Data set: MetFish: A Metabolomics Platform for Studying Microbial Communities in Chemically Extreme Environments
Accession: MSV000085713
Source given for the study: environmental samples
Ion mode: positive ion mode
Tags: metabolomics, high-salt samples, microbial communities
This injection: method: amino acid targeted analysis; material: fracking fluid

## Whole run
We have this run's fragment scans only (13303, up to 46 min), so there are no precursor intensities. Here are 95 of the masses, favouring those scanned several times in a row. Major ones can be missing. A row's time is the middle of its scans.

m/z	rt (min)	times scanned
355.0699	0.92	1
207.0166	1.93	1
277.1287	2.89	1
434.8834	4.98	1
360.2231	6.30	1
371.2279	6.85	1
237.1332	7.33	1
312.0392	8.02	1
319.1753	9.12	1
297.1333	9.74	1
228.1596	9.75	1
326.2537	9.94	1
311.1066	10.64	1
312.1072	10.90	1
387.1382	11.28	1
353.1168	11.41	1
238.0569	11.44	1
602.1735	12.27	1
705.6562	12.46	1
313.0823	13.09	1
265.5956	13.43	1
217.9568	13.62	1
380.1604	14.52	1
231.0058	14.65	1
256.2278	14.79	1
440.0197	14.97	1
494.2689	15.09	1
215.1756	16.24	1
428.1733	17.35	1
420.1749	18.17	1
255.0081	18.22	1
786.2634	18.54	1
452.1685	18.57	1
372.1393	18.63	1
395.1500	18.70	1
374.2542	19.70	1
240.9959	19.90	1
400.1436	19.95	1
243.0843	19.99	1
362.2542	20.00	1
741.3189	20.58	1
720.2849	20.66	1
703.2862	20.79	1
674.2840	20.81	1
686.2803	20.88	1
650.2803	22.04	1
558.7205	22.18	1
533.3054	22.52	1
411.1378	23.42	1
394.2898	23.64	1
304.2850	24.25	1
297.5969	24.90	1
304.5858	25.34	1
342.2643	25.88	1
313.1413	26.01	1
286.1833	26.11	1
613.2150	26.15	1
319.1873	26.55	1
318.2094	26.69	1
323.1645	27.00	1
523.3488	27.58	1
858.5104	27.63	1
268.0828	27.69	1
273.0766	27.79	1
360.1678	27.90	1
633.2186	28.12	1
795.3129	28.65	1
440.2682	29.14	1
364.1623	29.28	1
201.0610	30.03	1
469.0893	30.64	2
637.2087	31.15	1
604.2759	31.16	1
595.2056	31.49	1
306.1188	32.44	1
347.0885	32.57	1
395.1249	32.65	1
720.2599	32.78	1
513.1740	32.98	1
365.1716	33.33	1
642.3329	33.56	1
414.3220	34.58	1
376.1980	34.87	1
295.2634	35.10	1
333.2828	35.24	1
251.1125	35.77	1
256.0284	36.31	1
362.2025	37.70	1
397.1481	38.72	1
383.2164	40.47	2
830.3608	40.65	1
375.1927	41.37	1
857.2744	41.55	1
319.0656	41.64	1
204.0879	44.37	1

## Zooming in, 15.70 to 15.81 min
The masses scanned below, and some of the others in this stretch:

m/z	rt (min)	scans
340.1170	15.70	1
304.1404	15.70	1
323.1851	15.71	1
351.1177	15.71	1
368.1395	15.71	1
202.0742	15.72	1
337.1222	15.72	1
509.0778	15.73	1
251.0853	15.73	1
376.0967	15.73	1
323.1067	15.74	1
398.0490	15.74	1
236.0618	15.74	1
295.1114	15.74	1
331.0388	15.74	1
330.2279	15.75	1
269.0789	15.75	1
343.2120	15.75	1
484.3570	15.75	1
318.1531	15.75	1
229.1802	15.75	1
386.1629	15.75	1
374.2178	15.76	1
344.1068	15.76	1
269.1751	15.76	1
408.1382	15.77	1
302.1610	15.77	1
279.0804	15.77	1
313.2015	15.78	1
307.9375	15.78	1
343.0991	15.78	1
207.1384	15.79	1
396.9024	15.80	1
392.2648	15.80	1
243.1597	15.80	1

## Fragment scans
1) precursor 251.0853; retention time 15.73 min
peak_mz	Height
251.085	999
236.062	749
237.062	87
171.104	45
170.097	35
[M+H]+ of C12H14N2O2S, probably Dansylamide, CN(C)c1cccc2c(S(N)(=O)=O)cccc12. Class: Naphthalenes.
Assigned peaks:
  236.062 C11H12N2O2S+•
  251.085 C12H15N2O2S+ (precursor)
Possible structures for C12H14N2O2S [M+H]+ (probability):
  Dansylamide, CN(C)c1cccc2c(S(N)(=O)=O)cccc12 0.78
  other 0.22

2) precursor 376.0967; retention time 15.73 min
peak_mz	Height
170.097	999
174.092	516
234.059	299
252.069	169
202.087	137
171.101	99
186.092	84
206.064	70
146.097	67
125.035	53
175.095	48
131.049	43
Ion C17H18N3O5S+, likely [M+H]+ of C17H17N3O5S; structure open. Class: Naphthalenes.
Assigned peaks:
  125.035 C5H5N2O2+
  131.049 C9H7O+
  146.097 C10H12N+
  186.092 C12H12NO+
  202.087 C12H12NO2+
  206.064 C11H12NOS+
  234.059 C12H12NO2S+
  252.069 C12H14NO3S+
Possible structures for C17H17N3O5S [M+H]+ (probability):
  Cc1c(C(=O)O)noc1NS(=O)(=O)c1cccc2c(N(C)C)cccc12 (in silico) 0.16
  Cc1noc(NS(=O)(=O)c2cccc3c(N(C)C)cccc23)c1C(=O)O 0.10
  other 0.74

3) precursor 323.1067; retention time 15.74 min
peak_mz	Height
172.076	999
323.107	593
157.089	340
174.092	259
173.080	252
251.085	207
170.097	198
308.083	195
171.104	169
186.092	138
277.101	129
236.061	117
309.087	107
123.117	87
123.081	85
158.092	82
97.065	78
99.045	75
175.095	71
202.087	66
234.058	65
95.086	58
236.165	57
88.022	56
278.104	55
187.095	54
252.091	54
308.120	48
Ion C15H19N2O4S+, likely [M+H]+ of C15H18N2O4S; structure open. Class: Naphthalenes.
Assigned peaks:
  88.022 C3H6NS+
  95.086 C7H11+
  97.065 C6H9O+
  99.045 C5H7O2+
  123.081 C8H11O+
  123.117 C9H15+
  157.089 C11H11N+•
  172.076 C11H10NO+
  186.092 C12H12NO+
  202.087 C12H12NO2+
  251.085 C12H15N2O2S+
  277.101 C14H17N2O2S+
  308.083 C14H16N2O4S+•
  323.107 C15H19N2O4S+ (precursor)
Possible structures for C15H18N2O4S [M+H]+ (probability):
  CN(C)c1cccc2c(S(=O)(=O)N(C)CC(=O)O)cccc12 0.40
  CC(NS(=O)(=O)c1cccc2c(N(C)C)cccc12)C(=O)O 0.19
  other 0.41

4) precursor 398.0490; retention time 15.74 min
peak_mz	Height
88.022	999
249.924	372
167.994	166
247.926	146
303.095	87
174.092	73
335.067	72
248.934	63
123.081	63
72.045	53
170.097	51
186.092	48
Small ions: 123.081 C8H11O+, 72.045 C3H6NO+. No confident formula. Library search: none.

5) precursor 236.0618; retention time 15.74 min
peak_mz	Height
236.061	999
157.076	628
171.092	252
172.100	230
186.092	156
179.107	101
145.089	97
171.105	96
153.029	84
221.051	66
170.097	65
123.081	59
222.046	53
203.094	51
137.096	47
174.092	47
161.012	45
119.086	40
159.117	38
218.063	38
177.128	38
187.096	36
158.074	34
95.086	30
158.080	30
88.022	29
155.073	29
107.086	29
Small ions: 157.076 C10H9N2+. No confident formula. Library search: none.

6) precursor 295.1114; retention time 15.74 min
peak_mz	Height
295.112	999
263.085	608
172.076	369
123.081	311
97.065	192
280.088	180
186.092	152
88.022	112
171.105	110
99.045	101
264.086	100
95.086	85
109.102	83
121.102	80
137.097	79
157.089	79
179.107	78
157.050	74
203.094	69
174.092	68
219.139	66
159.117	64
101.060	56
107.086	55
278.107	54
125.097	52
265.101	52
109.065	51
Ion formula probably C14H19N2O3S+. Another ion of the same compound would help confirm this.
Assigned peaks:
  88.022 C3H6NS+
  95.086 C7H11+
  97.065 C6H9O+
  99.045 C5H7O2+
  101.060 C5H9O2+
  107.086 C8H11+
  109.065 C7H9O+
  109.102 C8H13+
  121.102 C9H13+
  123.081 C8H11O+
  125.097 C8H13O+
  137.097 C9H13O+
  157.089 C11H11N+•
  159.117 C12H15+
  172.076 C11H10NO+
  179.107 C11H15O2+
  186.092 C12H12NO+
  219.139 C14H19O2+
  263.085 C13H15N2O2S+
  265.101 C13H17N2O2S+
  280.088 C13H16N2O3S+•
  295.112 C14H19N2O3S+ (precursor)

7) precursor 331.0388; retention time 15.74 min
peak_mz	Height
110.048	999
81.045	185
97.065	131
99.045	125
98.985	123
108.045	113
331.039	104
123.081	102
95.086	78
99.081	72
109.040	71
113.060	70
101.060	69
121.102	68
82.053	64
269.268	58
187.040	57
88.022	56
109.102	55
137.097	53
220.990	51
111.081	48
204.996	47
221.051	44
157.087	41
Small ions: 123.081 C8H11O+, 121.102 C9H13+, 113.060 C6H9O2+, 109.102 C8H13+, 109.040 C5H5N2O+, 108.045 C6H6NO+, 101.060 C5H9O2+, 99.081 C6H11O+, 99.045 C5H7O2+, 97.065 C6H9O+, 95.086 C7H11+, 81.045 C4H5N2+. No confident formula. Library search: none.

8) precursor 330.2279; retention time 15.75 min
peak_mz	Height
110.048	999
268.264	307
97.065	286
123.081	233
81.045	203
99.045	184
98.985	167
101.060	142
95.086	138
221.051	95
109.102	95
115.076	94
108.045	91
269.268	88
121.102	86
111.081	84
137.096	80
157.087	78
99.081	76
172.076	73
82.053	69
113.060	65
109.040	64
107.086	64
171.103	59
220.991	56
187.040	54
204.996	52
Ion formula probably C17H32NO5+. Some main peaks are unassigned, so the spectrum may be mixed.

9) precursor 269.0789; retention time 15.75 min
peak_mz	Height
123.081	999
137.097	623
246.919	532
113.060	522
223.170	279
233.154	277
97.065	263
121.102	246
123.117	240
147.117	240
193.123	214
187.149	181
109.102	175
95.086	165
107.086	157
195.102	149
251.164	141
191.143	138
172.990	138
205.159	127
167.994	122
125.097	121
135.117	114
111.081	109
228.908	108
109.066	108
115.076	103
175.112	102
Ion formula probably C14H14NaO4+.

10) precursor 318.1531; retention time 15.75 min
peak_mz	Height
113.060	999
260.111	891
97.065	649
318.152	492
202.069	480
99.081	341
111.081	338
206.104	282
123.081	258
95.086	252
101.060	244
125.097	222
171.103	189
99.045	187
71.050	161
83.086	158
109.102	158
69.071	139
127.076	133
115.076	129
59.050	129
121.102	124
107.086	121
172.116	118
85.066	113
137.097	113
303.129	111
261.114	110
Small ions: 137.097 C9H13O+, 125.097 C8H13O+, 123.081 C8H11O+, 121.102 C9H13+, 115.076 C6H11O2+, 113.060 C6H9O2+, 111.081 C7H11O+, 109.102 C8H13+, 107.086 C8H11+, 101.060 C5H9O2+, 99.081 C6H11O+, 99.045 C5H7O2+, 97.065 C6H9O+, 95.086 C7H11+, 85.066 C5H9O+, 83.086 C6H11+, 71.050 C4H7O+, 69.071 C5H9+, 59.050 C3H7O+. Tentative formulas, best first: C18H24NO2S+, score 0.37. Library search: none.

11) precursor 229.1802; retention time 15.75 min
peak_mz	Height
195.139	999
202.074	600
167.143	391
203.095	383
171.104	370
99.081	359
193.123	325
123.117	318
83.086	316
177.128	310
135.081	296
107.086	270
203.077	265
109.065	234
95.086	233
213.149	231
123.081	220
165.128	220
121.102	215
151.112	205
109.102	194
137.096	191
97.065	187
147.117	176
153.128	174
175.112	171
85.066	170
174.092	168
The ion is C13H25O3+.
Assigned peaks:
  83.086 C6H11+
  85.066 C5H9O+
  95.086 C7H11+
  97.065 C6H9O+
  99.081 C6H11O+
  107.086 C8H11+
  109.065 C7H9O+
  109.102 C8H13+
  121.102 C9H13+
  123.081 C8H11O+
  123.117 C9H15+
  147.117 C11H15+
  151.112 C10H15O+
  153.128 C10H17O+
  165.128 C11H17O+
  167.143 C11H19O+
  177.128 C12H17O+
  195.139 C12H19O2+
  213.149 C12H21O3+

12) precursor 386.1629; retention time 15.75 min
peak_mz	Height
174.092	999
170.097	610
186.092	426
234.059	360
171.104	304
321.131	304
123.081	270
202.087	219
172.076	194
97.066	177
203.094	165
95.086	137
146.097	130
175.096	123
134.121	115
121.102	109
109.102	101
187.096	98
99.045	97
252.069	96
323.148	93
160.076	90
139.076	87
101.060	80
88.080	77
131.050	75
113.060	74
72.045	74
Small ions: 146.097 C10H12N+, 123.081 C8H11O+, 121.102 C9H13+, 113.060 C6H9O2+, 109.102 C8H13+, 101.060 C5H9O2+, 99.045 C5H7O2+, 97.066 C6H9O+, 95.086 C7H11+, 72.045 C3H6NO+. No confident formula. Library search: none.

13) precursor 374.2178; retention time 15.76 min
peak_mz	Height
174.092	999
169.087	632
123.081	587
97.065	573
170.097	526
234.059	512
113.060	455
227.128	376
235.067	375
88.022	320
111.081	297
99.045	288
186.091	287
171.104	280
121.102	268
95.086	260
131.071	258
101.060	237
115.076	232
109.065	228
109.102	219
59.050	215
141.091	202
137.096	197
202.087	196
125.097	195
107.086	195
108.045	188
Ion formula probably C18H32NO7+.
Assigned peaks:
  59.050 C3H7O+
  95.086 C7H11+
  97.065 C6H9O+
  99.045 C5H7O2+
  101.060 C5H9O2+
  107.086 C8H11+
  109.065 C7H9O+
  109.102 C8H13+
  111.081 C7H11O+
  113.060 C6H9O2+
  115.076 C6H11O2+
  121.102 C9H13+
  123.081 C8H11O+
  125.097 C8H13O+
  131.071 C6H11O3+
  137.096 C9H13O+
  141.091 C8H13O2+
  169.087 C9H13O3+
  186.091 C12H12NO+
  202.087 C12H12NO2+
  227.128 C12H19O4+

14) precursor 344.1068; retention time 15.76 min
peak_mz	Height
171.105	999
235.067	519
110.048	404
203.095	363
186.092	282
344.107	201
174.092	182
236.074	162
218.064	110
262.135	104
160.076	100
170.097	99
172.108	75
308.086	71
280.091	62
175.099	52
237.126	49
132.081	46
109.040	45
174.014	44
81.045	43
Ion C17H18N3O3S+, likely [M+H]+ of C17H17N3O3S; structure open. Class: Naphthalenes.
Assigned peaks:
  81.045 C4H5N2+
  109.040 C5H5N2O+
  110.048 C5H6N2O+•
  132.081 C9H10N+
  160.076 C10H10NO+
  186.092 C12H12NO+
  203.095 C12H13NO2+•
  218.064 C12H12NOS+
  235.067 C12H13NO2S+•
  262.135 C17H16N3+
  280.091 C16H14N3S+
  308.086 C17H14N3OS+
  344.107 C17H18N3O3S+ (precursor)

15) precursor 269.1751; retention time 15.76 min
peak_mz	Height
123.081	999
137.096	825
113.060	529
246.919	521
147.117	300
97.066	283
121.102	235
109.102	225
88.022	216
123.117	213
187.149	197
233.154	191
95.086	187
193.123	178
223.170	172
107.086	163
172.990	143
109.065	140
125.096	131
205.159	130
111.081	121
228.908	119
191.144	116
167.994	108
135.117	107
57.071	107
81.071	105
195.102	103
The ion is C15H25O4+.
Assigned peaks:
  57.071 C4H9+
  81.071 C6H9+
  95.086 C7H11+
  97.066 C6H9O+
  107.086 C8H11+
  109.065 C7H9O+
  109.102 C8H13+
  111.081 C7H11O+
  113.060 C6H9O2+
  121.102 C9H13+
  123.081 C8H11O+
  123.117 C9H15+
  125.096 C8H13O+
  135.117 C10H15+
  137.096 C9H13O+
  147.117 C11H15+
  187.149 C14H19+
  191.144 C13H19O+
  193.123 C12H17O2+
  195.102 C11H15O3+
  205.159 C14H21O+
  223.170 C14H23O2+
  233.154 C15H21O2+

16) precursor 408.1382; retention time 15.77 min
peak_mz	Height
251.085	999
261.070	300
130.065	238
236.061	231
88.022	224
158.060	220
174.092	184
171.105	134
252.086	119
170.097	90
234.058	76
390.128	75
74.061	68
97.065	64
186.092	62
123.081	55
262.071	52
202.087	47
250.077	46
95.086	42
Ion C22H22N3O3S+, likely [M+H]+ of C22H21N3O3S; structure open.
Assigned peaks:
  74.061 C3H8NO+
  88.022 C3H6NS+
  95.086 C7H11+
  97.065 C6H9O+
  123.081 C8H11O+
  130.065 C9H8N+
  158.060 C10H8NO+
  186.092 C12H12NO+
  202.087 C12H12NO2+
  251.085 C12H15N2O2S+
  261.070 C13H13N2O2S+
  390.128 C22H20N3O2S+

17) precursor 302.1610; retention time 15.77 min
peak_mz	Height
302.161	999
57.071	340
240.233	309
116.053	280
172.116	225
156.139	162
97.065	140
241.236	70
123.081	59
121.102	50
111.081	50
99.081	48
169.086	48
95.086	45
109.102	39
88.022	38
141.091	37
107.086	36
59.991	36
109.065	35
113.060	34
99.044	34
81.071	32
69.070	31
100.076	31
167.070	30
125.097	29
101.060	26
Neutral losses: C8H13NO5 to 99.081. Small ions: 125.097 C8H13O+, 123.081 C8H11O+, 121.102 C9H13+, 113.060 C6H9O2+, 111.081 C7H11O+, 109.102 C8H13+, 109.065 C7H9O+, 107.086 C8H11+, 101.060 C5H9O2+, 100.076 C5H10NO+, 99.081 C6H11O+, 99.044 C5H7O2+, 97.065 C6H9O+, 95.086 C7H11+, 81.071 C6H9+, 69.070 C5H9+, 57.071 C4H9+. No confident formula. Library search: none.

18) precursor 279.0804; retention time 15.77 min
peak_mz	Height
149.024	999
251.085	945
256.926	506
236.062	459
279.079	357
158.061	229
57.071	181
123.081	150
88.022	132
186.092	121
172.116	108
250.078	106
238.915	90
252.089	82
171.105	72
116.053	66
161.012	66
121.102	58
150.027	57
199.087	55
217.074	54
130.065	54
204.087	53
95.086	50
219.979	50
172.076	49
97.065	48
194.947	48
Neutral losses: CO to 251.085. Small ions: 130.065 C9H8N+, 123.081 C8H11O+, 121.102 C9H13+, 95.086 C7H11+, 57.071 C4H9+. No confident formula. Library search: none.

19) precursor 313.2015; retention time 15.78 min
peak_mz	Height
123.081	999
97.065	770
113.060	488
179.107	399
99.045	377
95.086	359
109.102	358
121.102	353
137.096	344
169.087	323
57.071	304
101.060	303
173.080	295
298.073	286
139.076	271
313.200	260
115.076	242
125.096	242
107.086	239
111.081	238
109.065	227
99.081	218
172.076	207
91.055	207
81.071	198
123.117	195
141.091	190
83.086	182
Ion C17H29O5+, likely [M+H]+ of C17H28O5; structure open.
Assigned peaks:
  57.071 C4H9+
  81.071 C6H9+
  83.086 C6H11+
  91.055 C7H7+
  95.086 C7H11+
  97.065 C6H9O+
  99.045 C5H7O2+
  99.081 C6H11O+
  101.060 C5H9O2+
  107.086 C8H11+
  109.065 C7H9O+
  109.102 C8H13+
  111.081 C7H11O+
  113.060 C6H9O2+
  115.076 C6H11O2+
  121.102 C9H13+
  123.081 C8H11O+
  123.117 C9H15+
  125.096 C8H13O+
  137.096 C9H13O+
  139.076 C8H11O2+
  141.091 C8H13O2+
  169.087 C9H13O3+
  179.107 C11H15O2+
  313.200 C17H29O5+ (precursor)

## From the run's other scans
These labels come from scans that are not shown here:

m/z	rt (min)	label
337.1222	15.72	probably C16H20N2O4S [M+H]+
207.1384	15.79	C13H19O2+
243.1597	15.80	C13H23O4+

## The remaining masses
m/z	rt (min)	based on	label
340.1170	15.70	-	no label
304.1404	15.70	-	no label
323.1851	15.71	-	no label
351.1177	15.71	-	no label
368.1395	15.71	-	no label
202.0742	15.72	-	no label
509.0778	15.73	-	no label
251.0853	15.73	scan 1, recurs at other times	likely Dansylamide, C12H14N2O2S [M+H]+ (perhaps background, or a peak's tail)
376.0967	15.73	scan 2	probably C17H17N3O5S [M+H]+
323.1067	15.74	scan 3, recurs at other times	probably C15H18N2O4S [M+H]+ (perhaps background, or a peak's tail)
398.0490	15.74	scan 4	no label
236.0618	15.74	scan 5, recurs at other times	no label (perhaps background, or a peak's tail)
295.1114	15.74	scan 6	tentatively C14H19N2O3S+
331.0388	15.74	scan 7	no label
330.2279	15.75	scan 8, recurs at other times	tentatively C17H32NO5+ (the spectrum may be mixed) (perhaps background, or a peak's tail)
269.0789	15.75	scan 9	tentatively C14H14NaO4+
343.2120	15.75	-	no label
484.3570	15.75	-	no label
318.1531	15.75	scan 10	no label
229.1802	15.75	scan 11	C13H25O3+
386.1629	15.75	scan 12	no label
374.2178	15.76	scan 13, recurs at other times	tentatively C18H32NO7+ (perhaps background, or a peak's tail)
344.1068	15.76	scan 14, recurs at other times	probably C17H17N3O3S [M+H]+ (perhaps background, or a peak's tail)
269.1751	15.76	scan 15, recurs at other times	C15H25O4+ (perhaps background, or a peak's tail)
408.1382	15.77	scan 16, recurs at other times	probably C22H21N3O3S [M+H]+ (perhaps background, or a peak's tail)
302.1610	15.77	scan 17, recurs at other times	no label (perhaps background, or a peak's tail)
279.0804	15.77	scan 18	no label
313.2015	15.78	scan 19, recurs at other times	probably C17H28O5 [M+H]+ (perhaps background, or a peak's tail)
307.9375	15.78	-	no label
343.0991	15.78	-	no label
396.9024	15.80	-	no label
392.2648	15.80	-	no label